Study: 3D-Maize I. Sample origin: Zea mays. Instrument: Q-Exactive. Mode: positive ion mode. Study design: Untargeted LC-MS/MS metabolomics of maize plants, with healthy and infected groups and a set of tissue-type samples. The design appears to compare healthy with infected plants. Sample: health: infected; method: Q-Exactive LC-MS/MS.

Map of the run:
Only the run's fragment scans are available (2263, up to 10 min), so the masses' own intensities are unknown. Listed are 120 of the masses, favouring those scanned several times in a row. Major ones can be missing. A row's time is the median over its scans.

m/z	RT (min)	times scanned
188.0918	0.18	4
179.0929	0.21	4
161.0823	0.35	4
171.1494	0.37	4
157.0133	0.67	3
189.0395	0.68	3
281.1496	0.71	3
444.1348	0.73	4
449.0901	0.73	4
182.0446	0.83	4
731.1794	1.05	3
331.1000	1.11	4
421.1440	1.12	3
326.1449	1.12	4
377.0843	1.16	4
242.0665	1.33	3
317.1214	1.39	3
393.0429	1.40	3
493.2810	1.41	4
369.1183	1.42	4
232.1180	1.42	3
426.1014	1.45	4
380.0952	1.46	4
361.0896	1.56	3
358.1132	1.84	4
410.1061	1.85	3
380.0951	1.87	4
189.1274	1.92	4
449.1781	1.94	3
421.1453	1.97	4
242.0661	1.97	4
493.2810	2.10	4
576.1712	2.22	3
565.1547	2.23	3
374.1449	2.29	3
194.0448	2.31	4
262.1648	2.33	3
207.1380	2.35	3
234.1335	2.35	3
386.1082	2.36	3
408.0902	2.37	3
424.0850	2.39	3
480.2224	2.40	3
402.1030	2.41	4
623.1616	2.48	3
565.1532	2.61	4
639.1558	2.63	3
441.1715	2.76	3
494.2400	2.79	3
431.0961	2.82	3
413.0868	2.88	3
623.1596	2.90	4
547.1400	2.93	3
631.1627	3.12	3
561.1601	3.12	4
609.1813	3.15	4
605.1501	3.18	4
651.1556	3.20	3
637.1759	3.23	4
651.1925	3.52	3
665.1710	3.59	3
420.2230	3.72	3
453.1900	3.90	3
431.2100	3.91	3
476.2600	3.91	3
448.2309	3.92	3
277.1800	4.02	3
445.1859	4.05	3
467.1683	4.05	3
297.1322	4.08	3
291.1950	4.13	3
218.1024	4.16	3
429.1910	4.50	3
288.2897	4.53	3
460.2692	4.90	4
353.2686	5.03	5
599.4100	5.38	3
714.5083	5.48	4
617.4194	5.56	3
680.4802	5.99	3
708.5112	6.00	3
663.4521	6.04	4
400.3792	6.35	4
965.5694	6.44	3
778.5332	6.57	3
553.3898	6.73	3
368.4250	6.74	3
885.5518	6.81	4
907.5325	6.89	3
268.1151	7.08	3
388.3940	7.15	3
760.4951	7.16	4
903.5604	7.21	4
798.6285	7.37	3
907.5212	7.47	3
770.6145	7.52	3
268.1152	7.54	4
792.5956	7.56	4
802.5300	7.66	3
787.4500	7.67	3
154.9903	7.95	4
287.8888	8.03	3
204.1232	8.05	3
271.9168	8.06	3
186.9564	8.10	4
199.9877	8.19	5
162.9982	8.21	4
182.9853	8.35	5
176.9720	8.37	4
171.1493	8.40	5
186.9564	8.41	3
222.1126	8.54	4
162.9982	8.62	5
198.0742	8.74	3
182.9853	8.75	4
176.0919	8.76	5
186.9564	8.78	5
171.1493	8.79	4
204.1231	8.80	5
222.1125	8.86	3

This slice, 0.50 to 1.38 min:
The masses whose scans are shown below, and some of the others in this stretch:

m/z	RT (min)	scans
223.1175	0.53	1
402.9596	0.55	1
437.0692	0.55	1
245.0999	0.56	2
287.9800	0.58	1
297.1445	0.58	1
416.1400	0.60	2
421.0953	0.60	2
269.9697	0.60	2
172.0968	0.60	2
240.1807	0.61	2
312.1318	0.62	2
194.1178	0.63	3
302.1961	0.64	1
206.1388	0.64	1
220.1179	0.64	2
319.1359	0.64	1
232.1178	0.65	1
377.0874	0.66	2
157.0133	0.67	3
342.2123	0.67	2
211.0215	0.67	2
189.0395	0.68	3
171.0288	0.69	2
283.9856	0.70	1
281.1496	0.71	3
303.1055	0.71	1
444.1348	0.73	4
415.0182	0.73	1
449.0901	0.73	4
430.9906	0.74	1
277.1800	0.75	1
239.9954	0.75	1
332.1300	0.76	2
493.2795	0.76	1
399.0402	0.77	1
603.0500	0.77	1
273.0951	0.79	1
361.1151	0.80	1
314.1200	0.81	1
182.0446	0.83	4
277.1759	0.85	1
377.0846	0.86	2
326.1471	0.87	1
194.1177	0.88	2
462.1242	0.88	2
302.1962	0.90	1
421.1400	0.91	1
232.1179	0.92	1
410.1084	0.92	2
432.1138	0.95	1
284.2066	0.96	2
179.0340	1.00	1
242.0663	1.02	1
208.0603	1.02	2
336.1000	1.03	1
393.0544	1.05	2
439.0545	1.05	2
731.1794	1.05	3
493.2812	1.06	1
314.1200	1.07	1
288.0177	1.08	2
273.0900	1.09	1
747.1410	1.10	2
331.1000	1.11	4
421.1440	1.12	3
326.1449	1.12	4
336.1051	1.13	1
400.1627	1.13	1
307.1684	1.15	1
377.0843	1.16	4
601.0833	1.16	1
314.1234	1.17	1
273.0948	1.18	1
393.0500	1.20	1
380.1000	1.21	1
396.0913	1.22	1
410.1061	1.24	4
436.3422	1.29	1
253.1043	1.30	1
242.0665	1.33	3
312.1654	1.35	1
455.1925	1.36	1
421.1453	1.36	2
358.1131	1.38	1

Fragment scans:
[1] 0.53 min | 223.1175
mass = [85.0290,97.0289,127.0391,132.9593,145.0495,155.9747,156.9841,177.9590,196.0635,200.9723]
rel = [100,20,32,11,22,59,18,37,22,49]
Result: Best ion formula, uncertain: C9H19O6+. This spectrum alone may not be enough to confirm it. Much of the strong signal is not assigned to this ion.

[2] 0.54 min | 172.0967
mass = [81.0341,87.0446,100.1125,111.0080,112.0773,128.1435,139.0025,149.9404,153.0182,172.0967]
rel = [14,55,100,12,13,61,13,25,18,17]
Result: The ion is C8H14NO3+. This scan alone may not settle the call. Estimated probability 0.91.
Annotated peaks:
81.0341 C5H5O+ loss of C3H9NO2
87.0446 C4H7O2+ loss of C4H7NO
100.1125 C6H14N+ loss of C2O3
172.0967 C8H14NO3+ precursor

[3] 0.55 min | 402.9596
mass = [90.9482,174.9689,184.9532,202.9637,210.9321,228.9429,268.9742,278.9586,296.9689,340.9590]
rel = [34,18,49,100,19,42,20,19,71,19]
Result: Reads as inorganic or metal-containing ion. Estimated probability 0.80.

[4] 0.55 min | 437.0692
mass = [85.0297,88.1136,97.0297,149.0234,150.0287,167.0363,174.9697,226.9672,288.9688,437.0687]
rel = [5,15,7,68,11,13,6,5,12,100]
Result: Likely formula C14H22O13 ([M+K]+, ion C14H22KO13+). Another ion of the same compound would help confirm this. Estimated probability 0.84.
Annotated peaks:
149.0234 C8H5O3+
437.0687 C14H22KO13+ precursor

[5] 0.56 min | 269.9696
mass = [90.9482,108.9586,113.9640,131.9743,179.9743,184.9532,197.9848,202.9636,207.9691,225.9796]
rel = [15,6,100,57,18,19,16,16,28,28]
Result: Reads as inorganic or metal-containing ion. Estimated probability 0.80.

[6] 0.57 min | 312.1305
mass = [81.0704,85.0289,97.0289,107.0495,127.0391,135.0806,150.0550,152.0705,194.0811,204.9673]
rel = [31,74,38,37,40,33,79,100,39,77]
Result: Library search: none. No confident formula. By mass alone: 135.0806 C9H11O+, 127.0391 C6H7O3+, 107.0495 C7H7O+, 97.0289 C5H5O2+, 85.0289 C4H5O2+, 81.0704 C6H9+.

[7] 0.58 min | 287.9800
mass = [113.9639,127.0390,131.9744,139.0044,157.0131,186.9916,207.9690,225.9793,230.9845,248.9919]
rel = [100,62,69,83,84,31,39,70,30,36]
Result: Reads as inorganic or metal-containing ion. Estimated probability 0.80.

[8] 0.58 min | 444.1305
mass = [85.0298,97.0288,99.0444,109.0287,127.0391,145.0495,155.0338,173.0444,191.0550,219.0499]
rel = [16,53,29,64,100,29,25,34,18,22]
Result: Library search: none. No confident formula. By mass alone: 127.0391 C6H7O3+, 109.0287 C6H5O2+, 99.0444 C5H7O2+, 97.0288 C5H5O2+.

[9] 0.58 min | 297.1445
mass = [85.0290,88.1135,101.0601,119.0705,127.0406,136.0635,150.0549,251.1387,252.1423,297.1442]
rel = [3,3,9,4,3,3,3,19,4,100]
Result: Best ion formula, uncertain: C14H21N2O5+. Estimated probability 0.64.
Annotated peaks:
85.0290 C4H5O2+
101.0601 C5H9O2+ loss of C9H12N2O3
119.0705 C5H11O3+ loss of C9H10N2O2
136.0635 C7H8N2O+•
150.0549 C8H8NO2+ loss of C6H13NO3
251.1387 C13H19N2O3+ loss of CH2O2
297.1442 C14H21N2O5+ precursor
Structure candidates for C14H20N2O5 [M+H]+, most likely first:
CCCCCNC(Cc1ccc(O)c([N+](=O)[O-])c1)C(=O)O (in silico), p=6%
CCCC(C)NC(Cc1ccc(O)c([N+](=O)[O-])c1)C(=O)O, p=4%
none of these, p=90%

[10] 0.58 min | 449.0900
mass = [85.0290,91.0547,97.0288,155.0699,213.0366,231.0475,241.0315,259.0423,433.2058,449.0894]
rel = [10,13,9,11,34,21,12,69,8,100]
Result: [M+Na]+ of C15H22O14; a weak lead is COC(=O)C1OC(OC2(C(=O)OC)OC(C(=O)OC)C(O)C2O)C(O)C(O)C1O or something close to it. Estimated probability 0.51.
Annotated peaks:
85.0290 C4H5O2+
91.0547 C7H7+
97.0288 C5H5O2+
155.0699 C8H11O3+
213.0366 C7H10NaO6+
231.0475 C7H12NaO7+
241.0315 C8H10NaO7+
259.0423 C8H12NaO8+ loss of C7H10O6
449.0894 C15H22NaO14+ precursor
Structure candidates for C15H22O14 [M+Na]+, most likely first:
COC(=O)C1OC(OC2(C(=O)OC)OC(C(=O)OC)C(O)C2O)C(O)C(O)C1O, p=28%
COC1C(C(=O)O)OC(OC2C(C(=O)O)OC(O)C(O)C2OC(C)=O)C(O)C1O (in silico), p=5%
none of these, p=67%

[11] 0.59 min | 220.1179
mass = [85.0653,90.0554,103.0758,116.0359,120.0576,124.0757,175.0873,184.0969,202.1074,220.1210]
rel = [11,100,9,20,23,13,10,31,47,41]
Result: [M+H]+ of C9H17NO5, probably pantothenic acid, CC(C)(CO)C(O)C(=O)NCCC(=O)O. Estimated probability 0.89. Class: Organooxygen compounds.
Annotated peaks:
85.0653 C5H9O+ loss of C4H9NO4
90.0554 C3H8NO2+ loss of C6H10O3
103.0758 C5H11O2+ (*C(O)C(C)(C)CO)
120.0576 C8H8O+•
124.0757 C7H10NO+
184.0969 C9H14NO3+ loss of 2 H2O
202.1074 C9H16NO4+ loss of H2O
Structure candidates for C9H17NO5 [M+H]+, most likely first:
pantothenic acid, CC(C)(CO)C(O)C(=O)NCCC(=O)O, p=89%
none of these, p=11%

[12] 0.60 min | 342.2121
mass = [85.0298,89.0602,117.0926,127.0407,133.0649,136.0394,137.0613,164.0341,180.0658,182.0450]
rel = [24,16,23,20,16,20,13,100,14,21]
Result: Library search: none. No confident formula. By mass alone: 89.0602 C4H9O2+.

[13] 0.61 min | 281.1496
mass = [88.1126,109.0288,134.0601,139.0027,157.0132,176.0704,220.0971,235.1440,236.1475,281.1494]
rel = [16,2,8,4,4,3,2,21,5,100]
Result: Best ion formula, uncertain: C14H21N2O4+. This scan alone may not settle the call. Estimated probability 0.79.
Annotated peaks:
88.1126 C5H14N+ loss of C9H7NO4
109.0288 C6H5O2+ loss of C8H16N2O2
134.0601 C8H8NO+ loss of C6H13NO3
176.0704 C10H10NO2+ loss of C4H11NO2
220.0971 C12H14NO3+ loss of C2H7NO
235.1440 C13H19N2O2+ loss of CH2O2
281.1494 C14H21N2O4+ precursor

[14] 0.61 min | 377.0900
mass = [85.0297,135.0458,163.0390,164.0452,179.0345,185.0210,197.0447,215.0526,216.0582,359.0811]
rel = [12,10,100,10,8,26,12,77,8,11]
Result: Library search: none. No confident formula. Neutral losses: H2O to 359.0811.

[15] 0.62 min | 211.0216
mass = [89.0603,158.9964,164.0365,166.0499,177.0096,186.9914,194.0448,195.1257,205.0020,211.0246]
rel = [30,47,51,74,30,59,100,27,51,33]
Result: The ion is C7H8NaO6+. Another ion of the same compound would help confirm this. Much of the strong signal is not assigned to this ion.

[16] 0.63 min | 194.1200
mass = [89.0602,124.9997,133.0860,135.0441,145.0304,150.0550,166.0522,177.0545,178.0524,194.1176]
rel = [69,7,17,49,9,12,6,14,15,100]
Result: Likely formula C11H15NO2 ([M+H]+, ion C11H16NO2+). Estimated probability 0.86.
Annotated peaks:
135.0441 C8H7O2+ loss of C3H9N
150.0550 C8H8NO2+ loss of C3H8
194.1176 C11H16NO2+ precursor

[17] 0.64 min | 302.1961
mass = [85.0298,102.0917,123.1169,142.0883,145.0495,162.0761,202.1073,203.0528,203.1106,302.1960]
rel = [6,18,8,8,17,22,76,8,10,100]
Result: Best ion formula, uncertain: C15H28NO5+. This scan alone may not settle the call. Estimated probability 0.81.
Annotated peaks:
102.0917 C5H12NO+
123.1169 C9H15+ loss of C6H13NO5
145.0495 C6H9O4+ loss of C9H19NO
162.0761 C6H12NO4+ loss of C9H16O
202.1073 C9H16NO4+ loss of C6H12O
302.1960 C15H28NO5+ precursor

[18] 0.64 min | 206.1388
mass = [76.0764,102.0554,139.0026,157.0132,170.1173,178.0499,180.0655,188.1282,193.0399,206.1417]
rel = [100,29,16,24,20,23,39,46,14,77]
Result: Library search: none. No confident formula. Neutral losses: H2O to 188.1282, 2 H2O to 170.1173. By mass alone: 102.0554 C4H8NO2+, 76.0764 C3H10NO+.

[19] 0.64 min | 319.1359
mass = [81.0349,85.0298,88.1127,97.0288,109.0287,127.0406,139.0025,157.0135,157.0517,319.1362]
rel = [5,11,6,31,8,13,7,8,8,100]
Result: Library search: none. No confident formula. By mass alone: 109.0287 C6H5O2+, 97.0288 C5H5O2+, 88.1127 C5H14N+.

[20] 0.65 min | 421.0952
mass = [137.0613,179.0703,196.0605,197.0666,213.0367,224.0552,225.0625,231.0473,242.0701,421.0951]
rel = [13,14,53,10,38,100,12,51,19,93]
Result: Appears at about the same time as scan 4, and together they fit one molecule, C14H22O13, as [M+K]+ there and [M+Na]+ here. So this ion is probably C14H22NaO13+.

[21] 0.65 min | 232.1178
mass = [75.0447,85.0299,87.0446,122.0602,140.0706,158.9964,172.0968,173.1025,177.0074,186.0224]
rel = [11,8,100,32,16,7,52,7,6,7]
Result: Best ion formula, uncertain: C10H18NO5+. Estimated probability 0.81.
Annotated peaks:
75.0447 C3H7O2+ loss of C7H11NO3
87.0446 C4H7O2+ loss of C6H11NO3
122.0602 C7H8NO+
140.0706 C7H10NO2+ loss of C3H8O3
172.0968 C8H14NO3+ loss of C2H4O2
Structure candidates for C10H17NO5 [M+H]+, most likely first:
2-[acetyl(2-acetyloxyethyl)amino]ethyl acetate, CC(=O)OCCN(CCOC(C)=O)C(C)=O, p=20%
none of these, p=80%

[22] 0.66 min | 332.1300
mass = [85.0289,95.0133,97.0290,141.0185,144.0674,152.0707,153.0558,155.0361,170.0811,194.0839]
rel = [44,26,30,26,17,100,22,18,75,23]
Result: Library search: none. No confident formula. By mass alone: 97.0290 C5H5O2+, 95.0133 C5H3O2+, 85.0289 C4H5O2+.

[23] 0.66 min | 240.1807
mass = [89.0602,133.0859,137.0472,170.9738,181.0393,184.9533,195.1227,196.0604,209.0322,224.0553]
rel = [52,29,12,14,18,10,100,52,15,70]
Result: Likely formula C10H22O5 ([M+NH4]+, ion C10H26NO5+). Much of the strong signal is not assigned to this ion.

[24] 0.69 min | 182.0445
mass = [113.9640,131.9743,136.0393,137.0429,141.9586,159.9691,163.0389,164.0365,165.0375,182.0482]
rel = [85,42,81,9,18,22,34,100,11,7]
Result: The ion is C8H8NO4+. This scan alone may not settle the call. Much of the strong signal is not assigned to this ion.

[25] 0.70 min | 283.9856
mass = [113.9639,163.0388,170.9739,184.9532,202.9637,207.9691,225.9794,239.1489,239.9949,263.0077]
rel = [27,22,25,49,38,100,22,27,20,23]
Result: Reads as inorganic or metal-containing ion. Estimated probability 0.80.

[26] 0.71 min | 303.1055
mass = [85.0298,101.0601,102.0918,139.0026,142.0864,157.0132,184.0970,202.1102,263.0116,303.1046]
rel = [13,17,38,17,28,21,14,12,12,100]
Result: Best ion formula, uncertain: C11H20NaO8+. Another ion of the same compound would help confirm this.

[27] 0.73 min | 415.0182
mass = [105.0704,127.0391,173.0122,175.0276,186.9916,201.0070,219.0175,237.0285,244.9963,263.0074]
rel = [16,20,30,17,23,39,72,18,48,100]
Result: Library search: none. No confident formula. By mass alone: 127.0391 C6H7O3+, 105.0704 C8H9+.

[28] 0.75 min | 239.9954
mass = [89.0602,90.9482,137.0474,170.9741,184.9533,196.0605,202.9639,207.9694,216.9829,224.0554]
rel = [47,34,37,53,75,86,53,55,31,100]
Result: Reads as inorganic or metal-containing ion. This scan alone may not settle the call. Estimated probability 0.78.

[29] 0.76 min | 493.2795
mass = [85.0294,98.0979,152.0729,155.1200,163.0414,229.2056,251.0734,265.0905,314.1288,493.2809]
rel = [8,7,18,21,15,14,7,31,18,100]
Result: Best ion formula, uncertain: C28H37N4O4+. This scan alone may not settle the call.

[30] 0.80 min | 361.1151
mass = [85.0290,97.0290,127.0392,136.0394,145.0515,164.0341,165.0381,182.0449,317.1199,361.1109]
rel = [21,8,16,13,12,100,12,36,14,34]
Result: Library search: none. No confident formula. By mass alone: 127.0392 C6H7O3+, 97.0290 C5H5O2+, 85.0290 C4H5O2+.

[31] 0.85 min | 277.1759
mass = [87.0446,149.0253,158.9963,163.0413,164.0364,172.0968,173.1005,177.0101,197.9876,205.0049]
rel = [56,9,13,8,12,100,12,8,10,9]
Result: Best ion formula, uncertain: C12H25N2O5+. This scan alone may not settle the call. Estimated probability 0.88.
Annotated peaks:
87.0446 C4H7O2+ loss of C8H18N2O3
172.0968 C8H14NO3+ loss of C4H11NO2

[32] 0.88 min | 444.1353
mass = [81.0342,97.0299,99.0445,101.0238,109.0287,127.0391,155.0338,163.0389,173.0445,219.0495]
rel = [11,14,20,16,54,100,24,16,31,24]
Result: This mass peaks at the same time as that of scan 10, and the two masses fit one molecule, C15H22O14, as [M+Na]+ there and [M+NH4]+ here. The ion is then C15H26NO14+.
Annotated peaks:
81.0342 C5H5O+
99.0445 C5H7O2+
101.0238 C4H5O3+
109.0287 C6H5O2+
127.0391 C6H7O3+
155.0338 C7H7O4+
163.0389 C9H7O3+
173.0445 C7H9O5+
219.0495 C8H11O7+

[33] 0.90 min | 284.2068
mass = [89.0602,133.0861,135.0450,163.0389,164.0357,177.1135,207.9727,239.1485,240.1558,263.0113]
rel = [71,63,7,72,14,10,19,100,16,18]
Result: Best ion formula, uncertain: C12H30NO6+. Estimated probability 0.57.
Annotated peaks:
89.0602 C4H9O2+
133.0861 C6H13O3+
239.1485 C10H23O6+ loss of C2H7N

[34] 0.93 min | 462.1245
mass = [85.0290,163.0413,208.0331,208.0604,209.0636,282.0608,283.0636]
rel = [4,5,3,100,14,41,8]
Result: Best ion formula, uncertain: C18H24NO13+. Estimated probability 0.57.
Annotated peaks:
85.0290 C4H5O2+
208.0604 C10H10NO4+
282.0608 C12H12NO7+ loss of C6H12O6

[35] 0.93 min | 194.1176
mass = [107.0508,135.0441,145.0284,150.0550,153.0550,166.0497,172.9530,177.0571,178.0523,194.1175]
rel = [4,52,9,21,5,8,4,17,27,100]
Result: Best ion formula, uncertain: C11H16NO2+. Estimated probability 0.52.
Annotated peaks:
135.0441 C8H7O2+ loss of C3H9N
150.0550 C8H8NO2+ loss of C3H8
194.1175 C11H16NO2+ precursor

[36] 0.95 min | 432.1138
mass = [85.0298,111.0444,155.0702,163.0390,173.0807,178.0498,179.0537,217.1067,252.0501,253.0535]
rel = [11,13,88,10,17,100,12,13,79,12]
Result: Likely formula C17H21NO12 ([M+H]+, ion C17H22NO12+). Estimated probability 0.70.
Annotated peaks:
111.0444 C6H7O2+
155.0702 C8H11O3+
163.0390 C9H7O3+
173.0807 C8H13O4+
178.0498 C9H8NO3+
217.1067 C10H17O5+
252.0501 C11H10NO6+ loss of C6H12O6

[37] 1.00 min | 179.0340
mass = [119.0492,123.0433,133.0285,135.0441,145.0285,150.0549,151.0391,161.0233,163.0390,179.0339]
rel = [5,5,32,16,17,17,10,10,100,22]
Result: The ion is C9H7O4+.

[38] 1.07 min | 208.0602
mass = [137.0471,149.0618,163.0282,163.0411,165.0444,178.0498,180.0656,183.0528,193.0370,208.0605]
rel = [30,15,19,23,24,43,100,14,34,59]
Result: Best ion formula, uncertain: C10H10NO4+. Estimated probability 0.64.
Annotated peaks:
137.0471 C7H7NO2+•
178.0498 C9H8NO3+ loss of CH2O
180.0656 C9H10NO3+ loss of CO
183.0528 C8H9NO4+•
193.0370 C9H7NO4+•
208.0605 C10H10NO4+ precursor

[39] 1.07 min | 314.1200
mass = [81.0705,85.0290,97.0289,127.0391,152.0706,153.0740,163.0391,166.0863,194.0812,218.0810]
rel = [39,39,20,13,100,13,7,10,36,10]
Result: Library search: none. Ranked ion formulas (unconfirmed): C18H17FNO3+, score 0.17. By mass alone: 127.0391 C6H7O3+, 97.0289 C5H5O2+, 85.0290 C4H5O2+, 81.0705 C6H9+.

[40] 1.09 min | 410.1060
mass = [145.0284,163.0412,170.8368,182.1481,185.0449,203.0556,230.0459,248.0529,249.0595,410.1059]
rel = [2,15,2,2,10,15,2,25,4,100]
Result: Best ion formula, uncertain: C16H21NNaO10+. Estimated probability 0.66.
Annotated peaks:
145.0284 C9H5O2+
185.0449 C8H9O5+
203.0556 C8H11O6+
248.0529 C10H11NNaO5+ loss of C6H10O5
249.0595 C7H14NaO8+ loss of C9H7NO2
410.1059 C16H21NNaO10+ precursor

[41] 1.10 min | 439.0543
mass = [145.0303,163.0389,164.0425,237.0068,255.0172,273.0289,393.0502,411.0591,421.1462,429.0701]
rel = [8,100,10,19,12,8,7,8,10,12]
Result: Probably not a sample metabolite as such: calcium adduct ion, CaC17H19O11+. Estimated probability 0.75.

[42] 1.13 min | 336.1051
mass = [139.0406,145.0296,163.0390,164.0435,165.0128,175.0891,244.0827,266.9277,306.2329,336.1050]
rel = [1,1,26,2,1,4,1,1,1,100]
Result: Likely formula C14H19NO7 ([M+Na]+, ion C14H19NNaO7+). Another ion of the same compound would help confirm this. Estimated probability 0.85.
Annotated peaks:
145.0296 C9H5O2+
163.0390 C9H7O3+ loss of C5H12NNaO4
336.1050 C14H19NNaO7+ precursor

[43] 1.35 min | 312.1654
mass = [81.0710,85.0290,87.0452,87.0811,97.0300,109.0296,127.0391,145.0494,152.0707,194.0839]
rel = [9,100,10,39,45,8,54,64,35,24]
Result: Best ion formula, uncertain: C12H26NO8+. Another ion of the same compound would help confirm this. Estimated probability 0.76.
Annotated peaks:
85.0290 C4H5O2+
87.0811 C5H11O+
109.0296 C6H5O2+
127.0391 C6H7O3+
145.0494 C6H9O4+
152.0707 C8H10NO2+

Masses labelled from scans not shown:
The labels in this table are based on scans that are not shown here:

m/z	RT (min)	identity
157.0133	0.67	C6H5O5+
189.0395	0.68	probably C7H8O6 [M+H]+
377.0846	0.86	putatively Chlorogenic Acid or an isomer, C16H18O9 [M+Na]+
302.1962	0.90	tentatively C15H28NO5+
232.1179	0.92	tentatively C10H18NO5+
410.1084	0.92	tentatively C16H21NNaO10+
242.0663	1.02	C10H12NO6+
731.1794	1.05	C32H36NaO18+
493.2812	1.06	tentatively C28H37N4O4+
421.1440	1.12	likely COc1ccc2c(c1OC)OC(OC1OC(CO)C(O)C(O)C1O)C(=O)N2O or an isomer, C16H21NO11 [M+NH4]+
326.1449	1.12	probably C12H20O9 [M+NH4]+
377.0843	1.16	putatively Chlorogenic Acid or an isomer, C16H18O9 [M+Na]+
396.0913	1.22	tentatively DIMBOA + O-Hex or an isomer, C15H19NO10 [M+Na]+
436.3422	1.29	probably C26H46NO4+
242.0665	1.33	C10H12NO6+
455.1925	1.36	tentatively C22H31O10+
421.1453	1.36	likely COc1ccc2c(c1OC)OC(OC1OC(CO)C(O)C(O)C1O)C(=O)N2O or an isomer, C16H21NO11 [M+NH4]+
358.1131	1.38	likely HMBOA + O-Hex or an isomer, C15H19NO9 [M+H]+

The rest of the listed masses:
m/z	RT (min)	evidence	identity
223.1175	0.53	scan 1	tentatively C9H19O6+ (the spectrum may be mixed)
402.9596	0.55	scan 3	probably an inorganic or metal-containing ion
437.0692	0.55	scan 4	probably C14H22O13 [M+K]+
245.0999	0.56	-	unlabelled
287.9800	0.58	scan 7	probably an inorganic or metal-containing ion
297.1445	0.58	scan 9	tentatively C14H21N2O5+
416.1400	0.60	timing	probably [M+NH4]+ of the molecule that gives 437.0692 (C14H22O13)
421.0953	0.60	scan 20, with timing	probably [M+Na]+ of the molecule that gives 437.0692 (C14H22O13)
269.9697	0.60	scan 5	probably an inorganic or metal-containing ion
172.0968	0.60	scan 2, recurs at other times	probably C8H14NO3+ (perhaps background, or a peak's tail)
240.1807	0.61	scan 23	probably C10H22O5 [M+NH4]+ (the spectrum may be mixed)
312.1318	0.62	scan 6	unlabelled
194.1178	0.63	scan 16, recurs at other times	probably C11H15NO2 [M+H]+ (perhaps background, or a peak's tail)
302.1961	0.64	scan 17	tentatively C15H28NO5+
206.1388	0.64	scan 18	unlabelled
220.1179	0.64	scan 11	likely pantothenic acid, C9H17NO5 [M+H]+
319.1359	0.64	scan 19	unlabelled
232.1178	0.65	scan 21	tentatively C10H18NO5+
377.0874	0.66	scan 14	unlabelled
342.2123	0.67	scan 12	unlabelled
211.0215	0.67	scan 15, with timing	probably [M+Na]+ of the molecule that gives 189.0395 (C7H8O6)
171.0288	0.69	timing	probably [M+H-H2O]+ of the molecule that gives 189.0395 (C7H8O6)
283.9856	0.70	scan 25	probably an inorganic or metal-containing ion
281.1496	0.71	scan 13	tentatively C14H21N2O4+
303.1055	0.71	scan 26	tentatively C11H20NaO8+
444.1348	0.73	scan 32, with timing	probably [M+NH4]+ of the molecule that gives 449.0901 (C15H22O14)
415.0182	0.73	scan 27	unlabelled
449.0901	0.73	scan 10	tentatively COC(=O)C1OC(OC2(C(=O)OC)OC(C(=O)OC)C(O)C2O)C(O)C(O)C1O or an isomer, C15H22O14 [M+Na]+
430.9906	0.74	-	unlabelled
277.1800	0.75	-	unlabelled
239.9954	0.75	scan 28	probably an inorganic or metal-containing ion
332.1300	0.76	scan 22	unlabelled
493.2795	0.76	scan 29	tentatively C28H37N4O4+
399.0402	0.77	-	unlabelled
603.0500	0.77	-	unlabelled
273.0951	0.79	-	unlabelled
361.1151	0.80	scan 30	unlabelled
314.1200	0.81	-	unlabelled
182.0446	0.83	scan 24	probably C8H8NO4+ (the spectrum may be mixed)
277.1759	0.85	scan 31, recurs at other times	tentatively C12H25N2O5+ (perhaps background, or a peak's tail)
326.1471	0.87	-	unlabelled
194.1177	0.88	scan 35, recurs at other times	tentatively C11H16NO2+ (perhaps background, or a peak's tail)
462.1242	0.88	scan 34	tentatively C18H24NO13+
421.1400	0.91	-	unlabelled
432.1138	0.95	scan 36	probably C17H21NO12 [M+H]+
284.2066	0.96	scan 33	tentatively C12H30NO6+
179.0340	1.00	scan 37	probably C9H7O4+
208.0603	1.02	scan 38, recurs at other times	tentatively C10H10NO4+ (perhaps background, or a peak's tail)
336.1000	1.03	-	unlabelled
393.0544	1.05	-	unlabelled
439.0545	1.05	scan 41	probably a calcium adduct ion
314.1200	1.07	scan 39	unlabelled
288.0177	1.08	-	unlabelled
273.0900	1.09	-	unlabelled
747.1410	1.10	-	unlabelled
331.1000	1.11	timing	probably [M+Na]+ of the molecule that gives 326.1449 (C12H20O9)
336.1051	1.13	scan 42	probably C14H19NO7 [M+Na]+
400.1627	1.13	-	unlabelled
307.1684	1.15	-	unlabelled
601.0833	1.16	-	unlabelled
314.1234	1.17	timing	probably [M+H]+ of the molecule that gives 336.1051 (C14H19NO7)
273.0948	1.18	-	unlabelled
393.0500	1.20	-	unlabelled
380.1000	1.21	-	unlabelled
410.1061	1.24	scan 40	tentatively C16H21NNaO10+
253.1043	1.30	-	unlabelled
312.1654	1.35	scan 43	tentatively C12H26NO8+

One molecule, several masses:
- At 0.55 min, 3 masses probably come from one molecule, C14H22O13: 437.0692 [M+K]+, 421.0953 [M+Na]+ and 416.1400 [M+NH4]+.
- At 0.68 min, 3 masses probably come from one molecule, C7H8O6: 189.0395 [M+H]+, 211.0215 [M+Na]+ and 171.0288 [M+H-H2O]+.
- At 0.73 min, 2 masses probably come from one molecule, tentatively COC(=O)C1OC(OC2(C(=O)OC)OC(C(=O)OC)C(O)C2O)C(O)C(O)C1O or an isomer (C15H22O14): 449.0901 [M+Na]+ and 444.1348 [M+NH4]+.
- At 1.12 min, 2 masses probably come from one molecule, C12H20O9: 326.1449 [M+NH4]+ and 331.1000 [M+Na]+.
- At 1.13 min, 2 masses probably come from one molecule, C14H19NO7: 336.1051 [M+Na]+ and 314.1234 [M+H]+.